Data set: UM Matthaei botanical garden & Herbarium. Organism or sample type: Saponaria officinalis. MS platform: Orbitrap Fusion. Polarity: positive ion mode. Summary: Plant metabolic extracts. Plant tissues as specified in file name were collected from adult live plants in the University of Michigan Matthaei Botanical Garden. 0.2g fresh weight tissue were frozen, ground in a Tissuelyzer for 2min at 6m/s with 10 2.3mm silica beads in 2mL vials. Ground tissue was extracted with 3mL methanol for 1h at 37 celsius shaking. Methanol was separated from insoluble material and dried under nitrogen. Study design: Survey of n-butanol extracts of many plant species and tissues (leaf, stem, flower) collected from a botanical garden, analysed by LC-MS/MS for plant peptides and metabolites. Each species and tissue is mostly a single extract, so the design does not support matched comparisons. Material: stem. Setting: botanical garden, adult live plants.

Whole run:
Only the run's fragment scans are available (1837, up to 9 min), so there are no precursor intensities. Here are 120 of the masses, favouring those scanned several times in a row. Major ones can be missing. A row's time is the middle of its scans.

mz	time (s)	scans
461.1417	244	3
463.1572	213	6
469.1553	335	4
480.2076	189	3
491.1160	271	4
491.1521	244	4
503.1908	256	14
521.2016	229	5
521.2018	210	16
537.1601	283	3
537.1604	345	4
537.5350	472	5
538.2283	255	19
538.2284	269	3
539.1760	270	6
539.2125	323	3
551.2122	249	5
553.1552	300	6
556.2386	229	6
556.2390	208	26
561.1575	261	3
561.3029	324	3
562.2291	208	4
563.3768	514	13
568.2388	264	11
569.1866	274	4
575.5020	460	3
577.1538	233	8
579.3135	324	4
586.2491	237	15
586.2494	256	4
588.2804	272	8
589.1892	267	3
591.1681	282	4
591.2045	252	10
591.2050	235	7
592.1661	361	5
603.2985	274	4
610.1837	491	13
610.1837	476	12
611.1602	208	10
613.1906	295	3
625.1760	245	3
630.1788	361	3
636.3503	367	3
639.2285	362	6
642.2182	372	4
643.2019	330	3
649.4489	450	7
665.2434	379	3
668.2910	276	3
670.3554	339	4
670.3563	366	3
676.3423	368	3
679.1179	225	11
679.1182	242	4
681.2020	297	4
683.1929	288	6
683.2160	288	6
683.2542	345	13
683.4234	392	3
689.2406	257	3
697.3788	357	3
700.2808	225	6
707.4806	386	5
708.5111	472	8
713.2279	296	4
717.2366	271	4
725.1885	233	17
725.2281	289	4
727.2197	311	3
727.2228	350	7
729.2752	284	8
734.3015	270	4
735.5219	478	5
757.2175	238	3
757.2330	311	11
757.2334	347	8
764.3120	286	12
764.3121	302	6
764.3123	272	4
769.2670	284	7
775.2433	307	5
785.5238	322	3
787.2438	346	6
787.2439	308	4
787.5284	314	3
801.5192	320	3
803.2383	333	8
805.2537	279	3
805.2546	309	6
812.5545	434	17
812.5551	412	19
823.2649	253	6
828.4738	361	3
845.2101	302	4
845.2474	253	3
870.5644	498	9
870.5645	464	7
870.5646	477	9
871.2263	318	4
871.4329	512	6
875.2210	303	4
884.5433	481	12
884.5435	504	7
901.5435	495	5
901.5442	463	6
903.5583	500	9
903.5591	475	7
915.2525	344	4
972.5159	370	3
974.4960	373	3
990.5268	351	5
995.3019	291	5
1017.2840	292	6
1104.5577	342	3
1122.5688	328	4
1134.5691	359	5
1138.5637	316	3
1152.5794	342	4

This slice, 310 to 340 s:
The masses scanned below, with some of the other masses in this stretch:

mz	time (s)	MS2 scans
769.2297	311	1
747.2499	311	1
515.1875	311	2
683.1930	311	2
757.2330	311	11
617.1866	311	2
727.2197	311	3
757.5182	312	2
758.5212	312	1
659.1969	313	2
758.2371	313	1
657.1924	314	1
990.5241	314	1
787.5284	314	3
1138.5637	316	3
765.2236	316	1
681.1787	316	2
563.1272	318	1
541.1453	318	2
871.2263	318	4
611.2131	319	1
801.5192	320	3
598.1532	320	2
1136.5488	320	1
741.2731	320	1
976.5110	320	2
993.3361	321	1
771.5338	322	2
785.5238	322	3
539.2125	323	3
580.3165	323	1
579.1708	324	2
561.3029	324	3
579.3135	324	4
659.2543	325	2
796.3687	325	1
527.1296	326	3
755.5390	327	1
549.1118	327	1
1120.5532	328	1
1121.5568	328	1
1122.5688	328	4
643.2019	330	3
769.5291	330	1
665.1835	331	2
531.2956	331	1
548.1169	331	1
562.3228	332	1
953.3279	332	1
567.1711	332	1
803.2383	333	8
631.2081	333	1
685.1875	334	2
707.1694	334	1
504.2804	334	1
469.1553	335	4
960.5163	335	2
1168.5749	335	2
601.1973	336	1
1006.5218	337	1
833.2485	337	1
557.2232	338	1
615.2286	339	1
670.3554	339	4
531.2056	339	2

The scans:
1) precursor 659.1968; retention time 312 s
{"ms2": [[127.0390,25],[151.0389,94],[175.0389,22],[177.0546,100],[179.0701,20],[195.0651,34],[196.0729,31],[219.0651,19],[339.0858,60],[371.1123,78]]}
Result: Composition C32H35O15+; not identified further.
Peak formulas, by exact mass:
  151.0389: C8H7O3+
  175.0389: C10H7O3+
  177.0546: C10H9O3+
  179.0701: C10H11O3+
  195.0651: C10H11O4+
  196.0729: C10H12O4+•
  219.0651: C12H11O4+
  339.0858: C19H15O6+
  371.1123: C20H19O7+

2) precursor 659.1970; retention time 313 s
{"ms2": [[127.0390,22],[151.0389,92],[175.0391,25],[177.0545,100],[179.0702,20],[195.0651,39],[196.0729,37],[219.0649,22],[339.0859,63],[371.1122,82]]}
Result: Composition C32H35O15+; not identified further.
Peak formulas, by exact mass:
  151.0389: C8H7O3+
  175.0391: C10H7O3+
  177.0545: C10H9O3+
  179.0702: C10H11O3+
  195.0651: C10H11O4+
  196.0729: C10H12O4+•
  219.0649: C12H11O4+
  339.0859: C19H15O6+
  371.1122: C20H19O7+

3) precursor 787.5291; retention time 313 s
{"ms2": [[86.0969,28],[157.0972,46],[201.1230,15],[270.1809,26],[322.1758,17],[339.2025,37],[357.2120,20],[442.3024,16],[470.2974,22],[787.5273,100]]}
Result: Likely formula C37H70N8O10 ([M+H]+, ion C37H71N8O10+).
Peak formulas, by exact mass:
  86.0969: C5H12N+
  157.0972: C7H13N2O2+
  201.1230: C9H17N2O3+
  270.1809: C13H24N3O3+
  322.1758: C16H24N3O4+
  339.2025: C16H27N4O4+
  357.2120: C15H33O9+
  442.3024: C21H40N5O5+
  470.2974: C22H40N5O6+
  787.5273: C37H71N8O10+ precursor

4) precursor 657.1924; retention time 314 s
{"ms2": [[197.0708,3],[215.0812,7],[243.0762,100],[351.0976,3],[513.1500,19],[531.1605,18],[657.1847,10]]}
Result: Candidate ion formulas, none certain: C31H33N2O14+ 0.49. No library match.

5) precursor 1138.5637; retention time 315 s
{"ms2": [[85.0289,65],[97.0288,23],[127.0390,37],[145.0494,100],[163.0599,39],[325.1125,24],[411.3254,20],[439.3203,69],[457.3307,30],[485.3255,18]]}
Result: C53H84O25, [M+NH4]+: Saponarioside G or an isomer (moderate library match). CC1(C)CCC2(C(=O)OC3OC(COC4OC(CO)C(O)C(O)C4O)C(O)C(OC4OC(CO)C(O)C(O)C4O)C3O)C(O)CC3(C)C(=CCC4C5(C)CCC(OC6OCC(O)C(O)C6O)C(C)(C(=O)O)C5CCC43C)C2C1. Belongs to Lipids and lipid-like molecules / Prenol lipids.
Peak formulas, by exact mass:
  85.0289: C4H5O2+
  97.0288: C5H5O2+
  145.0494: C6H9O4+
  163.0599: C6H11O5+
  411.3254: C28H43O2+
  439.3203: C29H43O3+

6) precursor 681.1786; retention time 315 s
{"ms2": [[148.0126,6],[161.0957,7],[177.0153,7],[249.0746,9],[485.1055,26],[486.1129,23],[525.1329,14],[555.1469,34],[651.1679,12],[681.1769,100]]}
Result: Composition C32H34NaO15+; not identified further. This ion alone may not settle the call.
Peak formulas, by exact mass:
  148.0126: C6H5NaO3+•
  161.0957: C11H13O+
  177.0153: C7H6NaO4+
  485.1055: C22H22NaO11+
  486.1129: C22H23NaO11+•
  555.1469: C26H28NaO12+
  651.1679: C31H32NaO14+ (CH2O lost)
  681.1769: C32H34NaO15+ precursor

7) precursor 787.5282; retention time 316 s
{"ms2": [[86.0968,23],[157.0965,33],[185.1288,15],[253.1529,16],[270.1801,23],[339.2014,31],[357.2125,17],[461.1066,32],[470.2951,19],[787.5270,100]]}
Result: Ion formula probably C37H71N8O10+.
Peak formulas, by exact mass:
  86.0968: C5H12N+
  157.0965: C7H13N2O2+
  185.1288: C9H17N2O2+
  270.1801: C11H22N6O2+•
  339.2014: C15H31O8+
  470.2951: C21H44NO10+
  787.5270: C37H71N8O10+ precursor

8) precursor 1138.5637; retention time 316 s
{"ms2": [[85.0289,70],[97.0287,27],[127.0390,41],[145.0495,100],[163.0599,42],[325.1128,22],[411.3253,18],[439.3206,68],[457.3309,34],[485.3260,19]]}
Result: Tentative: Saponarioside G (C53H84O25, [M+NH4]+), CC1(C)CCC2(C(=O)OC3OC(COC4OC(CO)C(O)C(O)C4O)C(O)C(OC4OC(CO)C(O)C(O)C4O)C3O)C(O)CC3(C)C(=CCC4C5(C)CCC(OC6OCC(O)C(O)C6O)C(C)(C(=O)O)C5CCC43C)C2C1, or a close isomer. Compound class: Prenol lipids.
Peak formulas, by exact mass:
  85.0289: C4H5O2+
  97.0287: C5H5O2+
  145.0495: C6H9O4+
  163.0599: C6H11O5+
  325.1128: C12H21O10+
  439.3206: C29H43O3+
  457.3309: C29H45O4+
  485.3260: C30H45O5+

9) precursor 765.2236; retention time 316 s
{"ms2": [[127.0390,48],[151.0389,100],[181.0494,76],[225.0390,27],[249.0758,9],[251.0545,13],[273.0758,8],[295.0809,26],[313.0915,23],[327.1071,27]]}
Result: Likely formula C35H40O19 ([M+H]+, ion C35H41O19+). Class: Tannins.
Peak formulas, by exact mass:
  151.0389: C8H7O3+
  181.0494: C9H9O4+
  225.0390: C10H9O6+
  249.0758: C13H13O5+
  251.0545: C12H11O6+
  273.0758: C15H13O5+
  295.0809: C14H15O7+
  313.0915: C14H17O8+
  327.1071: C15H19O8+

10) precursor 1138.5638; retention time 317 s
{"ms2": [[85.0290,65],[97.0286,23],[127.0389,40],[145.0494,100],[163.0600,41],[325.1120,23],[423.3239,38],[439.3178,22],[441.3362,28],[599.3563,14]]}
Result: Level 3: C53H84O25 | [M+NH4]+ | Saponarioside G or isomer | CC1(C)CCC2(C(=O)OC3OC(COC4OC(CO)C(O)C(O)C4O)C(O)C(OC4OC(CO)C(O)C(O)C4O)C3O)C(O)CC3(C)C(=CCC4C5(C)CCC(OC6OCC(O)C(O)C6O)C(C)(C(=O)O)C5CCC43C)C2C1. Class: Prenol lipids.
Peak formulas, by exact mass:
  85.0290: C4H5O2+
  97.0286: C5H5O2+
  145.0494: C6H9O4+
  163.0600: C6H11O5+
  325.1120: C12H21O10+

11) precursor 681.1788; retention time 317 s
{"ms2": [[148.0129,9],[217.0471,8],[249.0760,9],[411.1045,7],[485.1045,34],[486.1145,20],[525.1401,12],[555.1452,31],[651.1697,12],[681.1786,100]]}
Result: Neutral losses: CH2O to 651.1697. Formula: undetermined. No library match.

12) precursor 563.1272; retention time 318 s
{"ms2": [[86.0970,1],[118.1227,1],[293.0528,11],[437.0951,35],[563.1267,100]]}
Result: Ion formula probably C26H24N2NaO11+. Class: Harmala alkaloids.
Peak formulas, by exact mass:
  293.0528: C14H10N2NaO4+
  437.0951: C20H18N2NaO8+
  563.1267: C26H24N2NaO11+ precursor

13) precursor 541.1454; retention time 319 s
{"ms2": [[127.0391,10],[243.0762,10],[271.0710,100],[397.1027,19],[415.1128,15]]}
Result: Likely formula C26H24N2O11 ([M+H]+, ion C26H25N2O11+). Class: Harmala alkaloids.
Peak formulas, by exact mass:
  243.0762: C13H11N2O3+
  271.0710: C14H11N2O4+
  397.1027: C20H17N2O7+
  415.1128: C20H19N2O8+

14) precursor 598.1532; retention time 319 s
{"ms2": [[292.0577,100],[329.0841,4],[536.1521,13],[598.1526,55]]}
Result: Ion formula probably C27H29NNaO13+. This ion alone may not settle the call.
Peak formulas, by exact mass:
  292.0577: C15H11NNaO4+
  536.1521: C26H27NNaO10+ (CH2O3 lost)
  598.1526: C27H29NNaO13+ precursor

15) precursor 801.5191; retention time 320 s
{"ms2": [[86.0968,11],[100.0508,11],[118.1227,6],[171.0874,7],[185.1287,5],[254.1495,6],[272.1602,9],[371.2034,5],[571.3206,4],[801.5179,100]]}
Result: By mass alone: 171.0874 C6H11N4O2+, 118.1227 C6H16NO+, 100.0508 C3H6N3O+, 86.0968 C5H12N+. Commonly read as 86.0968 (leucine or isoleucine immonium), though other structures fit. Formula: undetermined. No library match.

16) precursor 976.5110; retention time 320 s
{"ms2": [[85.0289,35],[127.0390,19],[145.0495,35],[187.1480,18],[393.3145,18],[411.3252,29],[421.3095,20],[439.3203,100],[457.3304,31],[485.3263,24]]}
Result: Likely formula C47H74O20 ([M+NH4]+, ion C47H78NO20+). Class: Prenol lipids.
Peak formulas, by exact mass:
  85.0289: C4H5O2+
  145.0495: C6H9O4+
  187.1480: C14H19+
  393.3145: C28H41O+
  411.3252: C28H43O2+
  421.3095: C29H41O2+
  439.3203: C29H43O3+
  457.3304: C29H45O4+
  485.3263: C30H45O5+

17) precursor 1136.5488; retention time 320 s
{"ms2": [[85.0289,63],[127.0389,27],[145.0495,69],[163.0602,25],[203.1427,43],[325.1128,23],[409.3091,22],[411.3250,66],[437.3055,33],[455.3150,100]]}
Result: Likely formula C53H82O25 ([M+NH4]+, ion C53H86NO25+).
Peak formulas, by exact mass:
  85.0289: C4H5O2+
  145.0495: C6H9O4+
  163.0602: C6H11O5+
  203.1427: C14H19O+
  325.1128: C12H21O10+
  409.3091: C28H41O2+
  411.3250: C28H43O2+
  437.3055: C29H41O3+
  455.3150: C29H43O4+

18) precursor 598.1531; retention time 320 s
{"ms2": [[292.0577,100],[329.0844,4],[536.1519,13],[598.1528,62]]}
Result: Ion formula probably C27H29NNaO13+. This ion alone may not settle the call.
Peak formulas, by exact mass:
  292.0577: C15H11NNaO4+
  536.1519: C26H27NNaO10+ (CH2O3 lost)
  598.1528: C27H29NNaO13+ precursor

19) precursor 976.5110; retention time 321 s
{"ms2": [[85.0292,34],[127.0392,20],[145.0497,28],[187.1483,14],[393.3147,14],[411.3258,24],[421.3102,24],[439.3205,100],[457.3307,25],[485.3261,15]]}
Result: Likely formula C47H74O20 ([M+NH4]+, ion C47H78NO20+). Class: Prenol lipids.
Peak formulas, by exact mass:
  85.0292: C4H5O2+
  145.0497: C6H9O4+
  187.1483: C14H19+
  393.3147: C28H41O+
  411.3258: C28H43O2+
  421.3102: C29H41O2+
  439.3205: C29H43O3+
  457.3307: C29H45O4+
  485.3261: C30H45O5+

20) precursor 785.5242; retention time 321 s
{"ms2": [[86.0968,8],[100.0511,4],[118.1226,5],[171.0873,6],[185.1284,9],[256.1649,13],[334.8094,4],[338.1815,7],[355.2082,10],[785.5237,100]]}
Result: By mass alone: 171.0873 C6H11N4O2+, 118.1226 C6H16NO+, 86.0968 C5H12N+. Commonly read as 86.0968 (leucine or isoleucine immonium), though other structures fit. Formula: undetermined. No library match.

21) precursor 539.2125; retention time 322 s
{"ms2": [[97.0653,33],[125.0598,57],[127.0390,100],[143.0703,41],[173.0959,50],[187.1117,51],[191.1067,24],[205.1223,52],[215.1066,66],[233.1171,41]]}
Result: Composition C26H35O12+; not identified further.
Peak formulas, by exact mass:
  97.0653: C6H9O+
  125.0598: C7H9O2+
  143.0703: C7H11O3+
  173.0959: C12H13O+
  187.1117: C13H15O+
  191.1067: C12H15O2+
  205.1223: C13H17O2+
  215.1066: C14H15O2+
  233.1171: C14H17O3+

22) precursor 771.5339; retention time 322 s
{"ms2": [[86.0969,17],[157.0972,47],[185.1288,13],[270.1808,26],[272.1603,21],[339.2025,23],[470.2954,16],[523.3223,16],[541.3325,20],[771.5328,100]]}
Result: By mass alone: 157.0972 C7H13N2O2+. Formula: undetermined. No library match.

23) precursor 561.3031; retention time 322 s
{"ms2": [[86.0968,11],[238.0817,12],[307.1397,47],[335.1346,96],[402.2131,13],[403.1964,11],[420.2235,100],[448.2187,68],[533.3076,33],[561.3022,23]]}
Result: Likely formula C27H40N6O7 ([M+H]+, ion C27H41N6O7+).
Peak formulas, by exact mass:
  86.0968: C5H12N+
  238.0817: C10H12N3O4+
  307.1397: C14H19N4O4+
  335.1346: C15H19N4O5+
  402.2131: C20H28N5O4+
  420.2235: C20H30N5O5+
  448.2187: C21H30N5O6+
  533.3076: C26H41N6O6+ (CO lost)
  561.3022: C27H41N6O7+ precursor

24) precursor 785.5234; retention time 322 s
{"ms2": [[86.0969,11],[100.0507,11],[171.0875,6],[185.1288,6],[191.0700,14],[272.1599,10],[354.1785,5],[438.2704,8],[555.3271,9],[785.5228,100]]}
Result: By mass alone: 171.0875 C6H11N4O2+, 100.0507 C3H6N3O+, 86.0969 C5H12N+. Commonly read as 86.0969 (leucine or isoleucine immonium), though other structures fit. Formula: undetermined. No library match.

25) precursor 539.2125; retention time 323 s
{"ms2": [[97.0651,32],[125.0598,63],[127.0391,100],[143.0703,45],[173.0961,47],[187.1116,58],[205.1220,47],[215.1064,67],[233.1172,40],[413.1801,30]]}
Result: Composition C26H35O12+; not identified further.
Peak formulas, by exact mass:
  97.0651: C6H9O+
  125.0598: C7H9O2+
  143.0703: C7H11O3+
  173.0961: C12H13O+
  187.1116: C13H15O+
  205.1220: C13H17O2+
  215.1064: C14H15O2+
  233.1172: C14H17O3+
  413.1801: C20H29O9+

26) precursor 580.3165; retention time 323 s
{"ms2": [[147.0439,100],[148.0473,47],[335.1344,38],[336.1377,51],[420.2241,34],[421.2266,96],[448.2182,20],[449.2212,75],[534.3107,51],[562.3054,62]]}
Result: Composition C27H43N6O8+; not identified further. The selected precursor is its M+1 isotope peak.

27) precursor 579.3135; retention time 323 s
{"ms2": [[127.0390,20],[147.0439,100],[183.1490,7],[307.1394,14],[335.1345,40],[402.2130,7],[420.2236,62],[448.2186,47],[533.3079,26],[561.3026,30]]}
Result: Likely formula C27H42N6O8 ([M+H]+, ion C27H43N6O8+).
Peak formulas, by exact mass:
  147.0439: C9H7O2+
  183.1490: C10H19N2O+
  335.1345: C15H19N4O5+
  420.2236: C20H30N5O5+
  448.2186: C21H30N5O6+
  533.3079: C26H41N6O6+ (CH2O2 lost)
  561.3026: C27H41N6O7+ (H2O lost)

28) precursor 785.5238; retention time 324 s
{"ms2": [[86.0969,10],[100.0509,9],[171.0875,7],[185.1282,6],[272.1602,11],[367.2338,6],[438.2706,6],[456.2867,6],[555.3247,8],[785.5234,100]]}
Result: By mass alone: 171.0875 C6H11N4O2+, 100.0509 C3H6N3O+. Formula: undetermined. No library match.

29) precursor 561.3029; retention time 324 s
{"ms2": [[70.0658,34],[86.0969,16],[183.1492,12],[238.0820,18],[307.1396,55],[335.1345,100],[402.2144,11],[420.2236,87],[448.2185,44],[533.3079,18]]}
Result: Elutes with scan 27, and together they fit one molecule, C27H42N6O8, as [M+H]+ there and [M+H-H2O]+ here. The ion is then C27H41N6O7+.
Peak formulas, by exact mass:
  70.0658: C4H8N+
  86.0969: C5H12N+
  183.1492: C10H19N2O+
  238.0820: C10H12N3O4+
  307.1396: C14H19N4O4+
  335.1345: C15H19N4O5+
  402.2144: C20H28N5O4+
  420.2236: C20H30N5O5+
  448.2185: C21H30N5O6+
  533.3079: C26H41N6O6+ (CO lost)

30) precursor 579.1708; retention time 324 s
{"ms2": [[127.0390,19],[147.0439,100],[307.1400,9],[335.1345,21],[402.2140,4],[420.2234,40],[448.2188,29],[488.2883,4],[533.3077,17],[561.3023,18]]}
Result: Likely formula C27H30O14 ([M+H]+, ion C27H31O14+).
Peak formulas, by exact mass:
  147.0439: C9H7O2+
  335.1345: C14H23O9+

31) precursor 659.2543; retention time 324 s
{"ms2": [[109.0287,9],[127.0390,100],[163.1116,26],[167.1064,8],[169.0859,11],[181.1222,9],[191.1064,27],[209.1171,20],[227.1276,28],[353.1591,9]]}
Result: Likely formula C30H42O16 ([M+H]+, ion C30H43O16+). Class: Saccharolipids.
Peak formulas, by exact mass:
  109.0287: C6H5O2+
  163.1116: C11H15O+
  167.1064: C10H15O2+
  169.0859: C9H13O3+
  181.1222: C11H17O2+
  191.1064: C12H15O2+
  209.1171: C12H17O3+
  227.1276: C12H19O4+
  353.1591: C18H25O7+

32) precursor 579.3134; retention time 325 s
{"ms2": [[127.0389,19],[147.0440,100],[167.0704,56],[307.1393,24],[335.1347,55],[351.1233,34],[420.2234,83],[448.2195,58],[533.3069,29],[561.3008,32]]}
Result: Likely formula C27H42N6O8 ([M+H]+, ion C27H43N6O8+).
Peak formulas, by exact mass:
  147.0440: C9H7O2+
  167.0704: C9H11O3+
  335.1347: C15H19N4O5+
  420.2234: C20H30N5O5+
  448.2195: C21H30N5O6+
  533.3069: C26H41N6O6+ (CH2O2 lost)

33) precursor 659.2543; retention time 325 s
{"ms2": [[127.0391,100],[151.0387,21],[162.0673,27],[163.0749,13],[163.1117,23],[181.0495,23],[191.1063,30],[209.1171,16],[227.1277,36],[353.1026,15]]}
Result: Ion formula probably C30H43O16+.
Peak formulas, by exact mass:
  151.0387: C8H7O3+
  162.0673: C10H10O2+•
  163.0749: C10H11O2+
  163.1117: C11H15O+
  181.0495: C9H9O4+
  191.1063: C12H15O2+
  209.1171: C12H17O3+
  227.1277: C12H19O4+
  353.1026: C20H17O6+

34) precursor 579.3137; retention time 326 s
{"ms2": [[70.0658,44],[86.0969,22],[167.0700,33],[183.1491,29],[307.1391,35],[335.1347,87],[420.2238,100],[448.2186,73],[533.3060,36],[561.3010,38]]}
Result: Likely formula C27H42N6O8 ([M+H]+, ion C27H43N6O8+).
Peak formulas, by exact mass:
  70.0658: C4H8N+
  86.0969: C5H12N+
  167.0700: C9H11O3+
  183.1491: C10H19N2O+
  335.1347: C15H19N4O5+
  420.2238: C20H30N5O5+
  448.2186: C21H30N5O6+

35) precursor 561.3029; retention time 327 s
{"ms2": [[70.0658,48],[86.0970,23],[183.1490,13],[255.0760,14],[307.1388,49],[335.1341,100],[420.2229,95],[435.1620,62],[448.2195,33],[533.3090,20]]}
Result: Comes out with scan 27, and the two masses fit one molecule, C27H42N6O8, as [M+H]+ there and [M+H-H2O]+ here. So this ion is probably C27H41N6O7+.
Peak formulas, by exact mass:
  70.0658: C4H8N+
  86.0970: C5H12N+
  183.1490: C10H19N2O+
  255.0760: C14H11N2O3+
  335.1341: C15H19N4O5+
  420.2229: C20H30N5O5+
  435.1620: C18H23N6O7+
  448.2195: C21H30N5O6+
  533.3090: C26H41N6O6+ (CO lost)

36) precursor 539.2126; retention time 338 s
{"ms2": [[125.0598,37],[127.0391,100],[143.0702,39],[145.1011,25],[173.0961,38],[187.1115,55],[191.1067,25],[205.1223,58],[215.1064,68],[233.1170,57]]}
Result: Composition C26H35O12+; not identified further.
Peak formulas, by exact mass:
  125.0598: C7H9O2+
  143.0702: C7H11O3+
  145.1011: C11H13+
  173.0961: C12H13O+
  187.1115: C13H15O+
  191.1067: C12H15O2+
  205.1223: C13H17O2+
  215.1064: C14H15O2+
  233.1170: C14H17O3+

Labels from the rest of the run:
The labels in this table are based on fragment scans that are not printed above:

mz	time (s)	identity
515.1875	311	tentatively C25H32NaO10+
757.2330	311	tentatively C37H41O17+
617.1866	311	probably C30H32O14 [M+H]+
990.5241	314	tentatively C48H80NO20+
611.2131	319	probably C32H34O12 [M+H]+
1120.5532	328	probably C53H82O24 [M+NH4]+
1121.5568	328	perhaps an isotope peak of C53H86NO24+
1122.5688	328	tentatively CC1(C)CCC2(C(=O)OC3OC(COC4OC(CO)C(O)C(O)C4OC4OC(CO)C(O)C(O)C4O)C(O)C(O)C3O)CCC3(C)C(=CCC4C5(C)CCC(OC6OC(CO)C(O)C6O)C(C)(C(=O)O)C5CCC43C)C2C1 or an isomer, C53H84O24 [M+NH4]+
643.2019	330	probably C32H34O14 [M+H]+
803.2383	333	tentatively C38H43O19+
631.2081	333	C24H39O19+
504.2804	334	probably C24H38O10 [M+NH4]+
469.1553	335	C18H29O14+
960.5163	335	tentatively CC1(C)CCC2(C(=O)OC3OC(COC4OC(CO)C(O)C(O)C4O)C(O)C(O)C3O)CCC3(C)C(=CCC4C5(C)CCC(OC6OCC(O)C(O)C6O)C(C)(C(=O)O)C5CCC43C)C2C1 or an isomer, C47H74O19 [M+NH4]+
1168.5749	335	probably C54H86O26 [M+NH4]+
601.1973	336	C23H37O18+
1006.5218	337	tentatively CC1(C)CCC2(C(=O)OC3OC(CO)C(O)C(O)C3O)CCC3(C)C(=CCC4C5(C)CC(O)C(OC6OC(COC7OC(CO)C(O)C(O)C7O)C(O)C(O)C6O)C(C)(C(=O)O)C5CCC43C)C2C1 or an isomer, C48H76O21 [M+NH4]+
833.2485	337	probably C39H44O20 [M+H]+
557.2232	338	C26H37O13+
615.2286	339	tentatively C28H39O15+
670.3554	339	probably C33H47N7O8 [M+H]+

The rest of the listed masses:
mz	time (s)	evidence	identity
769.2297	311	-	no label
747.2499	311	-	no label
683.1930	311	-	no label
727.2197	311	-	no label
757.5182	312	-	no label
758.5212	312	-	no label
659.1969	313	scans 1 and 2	C32H35O15+
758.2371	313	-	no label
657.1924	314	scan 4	no label
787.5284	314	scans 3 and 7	probably C37H70N8O10 [M+H]+
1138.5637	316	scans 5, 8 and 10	tentatively Saponarioside G or an isomer, C53H84O25 [M+NH4]+
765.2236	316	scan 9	probably C35H40O19 [M+H]+
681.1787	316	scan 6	probably C32H34NaO15+
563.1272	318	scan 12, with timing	probably [M+Na]+ of the molecule that gives 541.1453 (C26H24N2O11)
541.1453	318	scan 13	probably C26H24N2O11 [M+H]+
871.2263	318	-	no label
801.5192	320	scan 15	no label
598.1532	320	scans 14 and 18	tentatively C27H29NNaO13+
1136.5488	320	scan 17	probably C53H82O25 [M+NH4]+
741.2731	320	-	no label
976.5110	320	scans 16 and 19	probably C47H74O20 [M+NH4]+
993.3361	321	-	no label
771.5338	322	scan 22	no label
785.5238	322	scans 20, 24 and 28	no label
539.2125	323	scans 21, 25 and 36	C26H35O12+
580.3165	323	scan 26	perhaps an isotope peak of C27H43N6O8+
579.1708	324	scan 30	probably C27H30O14 [M+H]+
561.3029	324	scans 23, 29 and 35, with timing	probably [M+H-H2O]+ of the molecule that gives 579.3135 (C27H42N6O8)
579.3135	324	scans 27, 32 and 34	probably C27H42N6O8 [M+H]+
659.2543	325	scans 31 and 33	probably C30H42O16 [M+H]+
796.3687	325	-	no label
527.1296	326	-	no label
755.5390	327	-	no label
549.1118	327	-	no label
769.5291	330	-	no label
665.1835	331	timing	probably [M+Na]+ of the molecule that gives 643.2019 (C32H34O14)
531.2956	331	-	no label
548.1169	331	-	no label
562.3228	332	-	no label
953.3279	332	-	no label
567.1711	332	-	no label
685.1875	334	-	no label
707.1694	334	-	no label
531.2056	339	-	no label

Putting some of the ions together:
- At 318 s, 2 masses probably come from one molecule, C26H24N2O11: 541.1453 [M+H]+ and 563.1272 [M+Na]+.
- At 324 s, 2 masses probably come from one molecule, C27H42N6O8: 579.3135 [M+H]+ and 561.3029 [M+H-H2O]+.
- At 330 s, 2 masses probably come from one molecule, C32H34O14: 643.2019 [M+H]+ and 665.1835 [M+Na]+.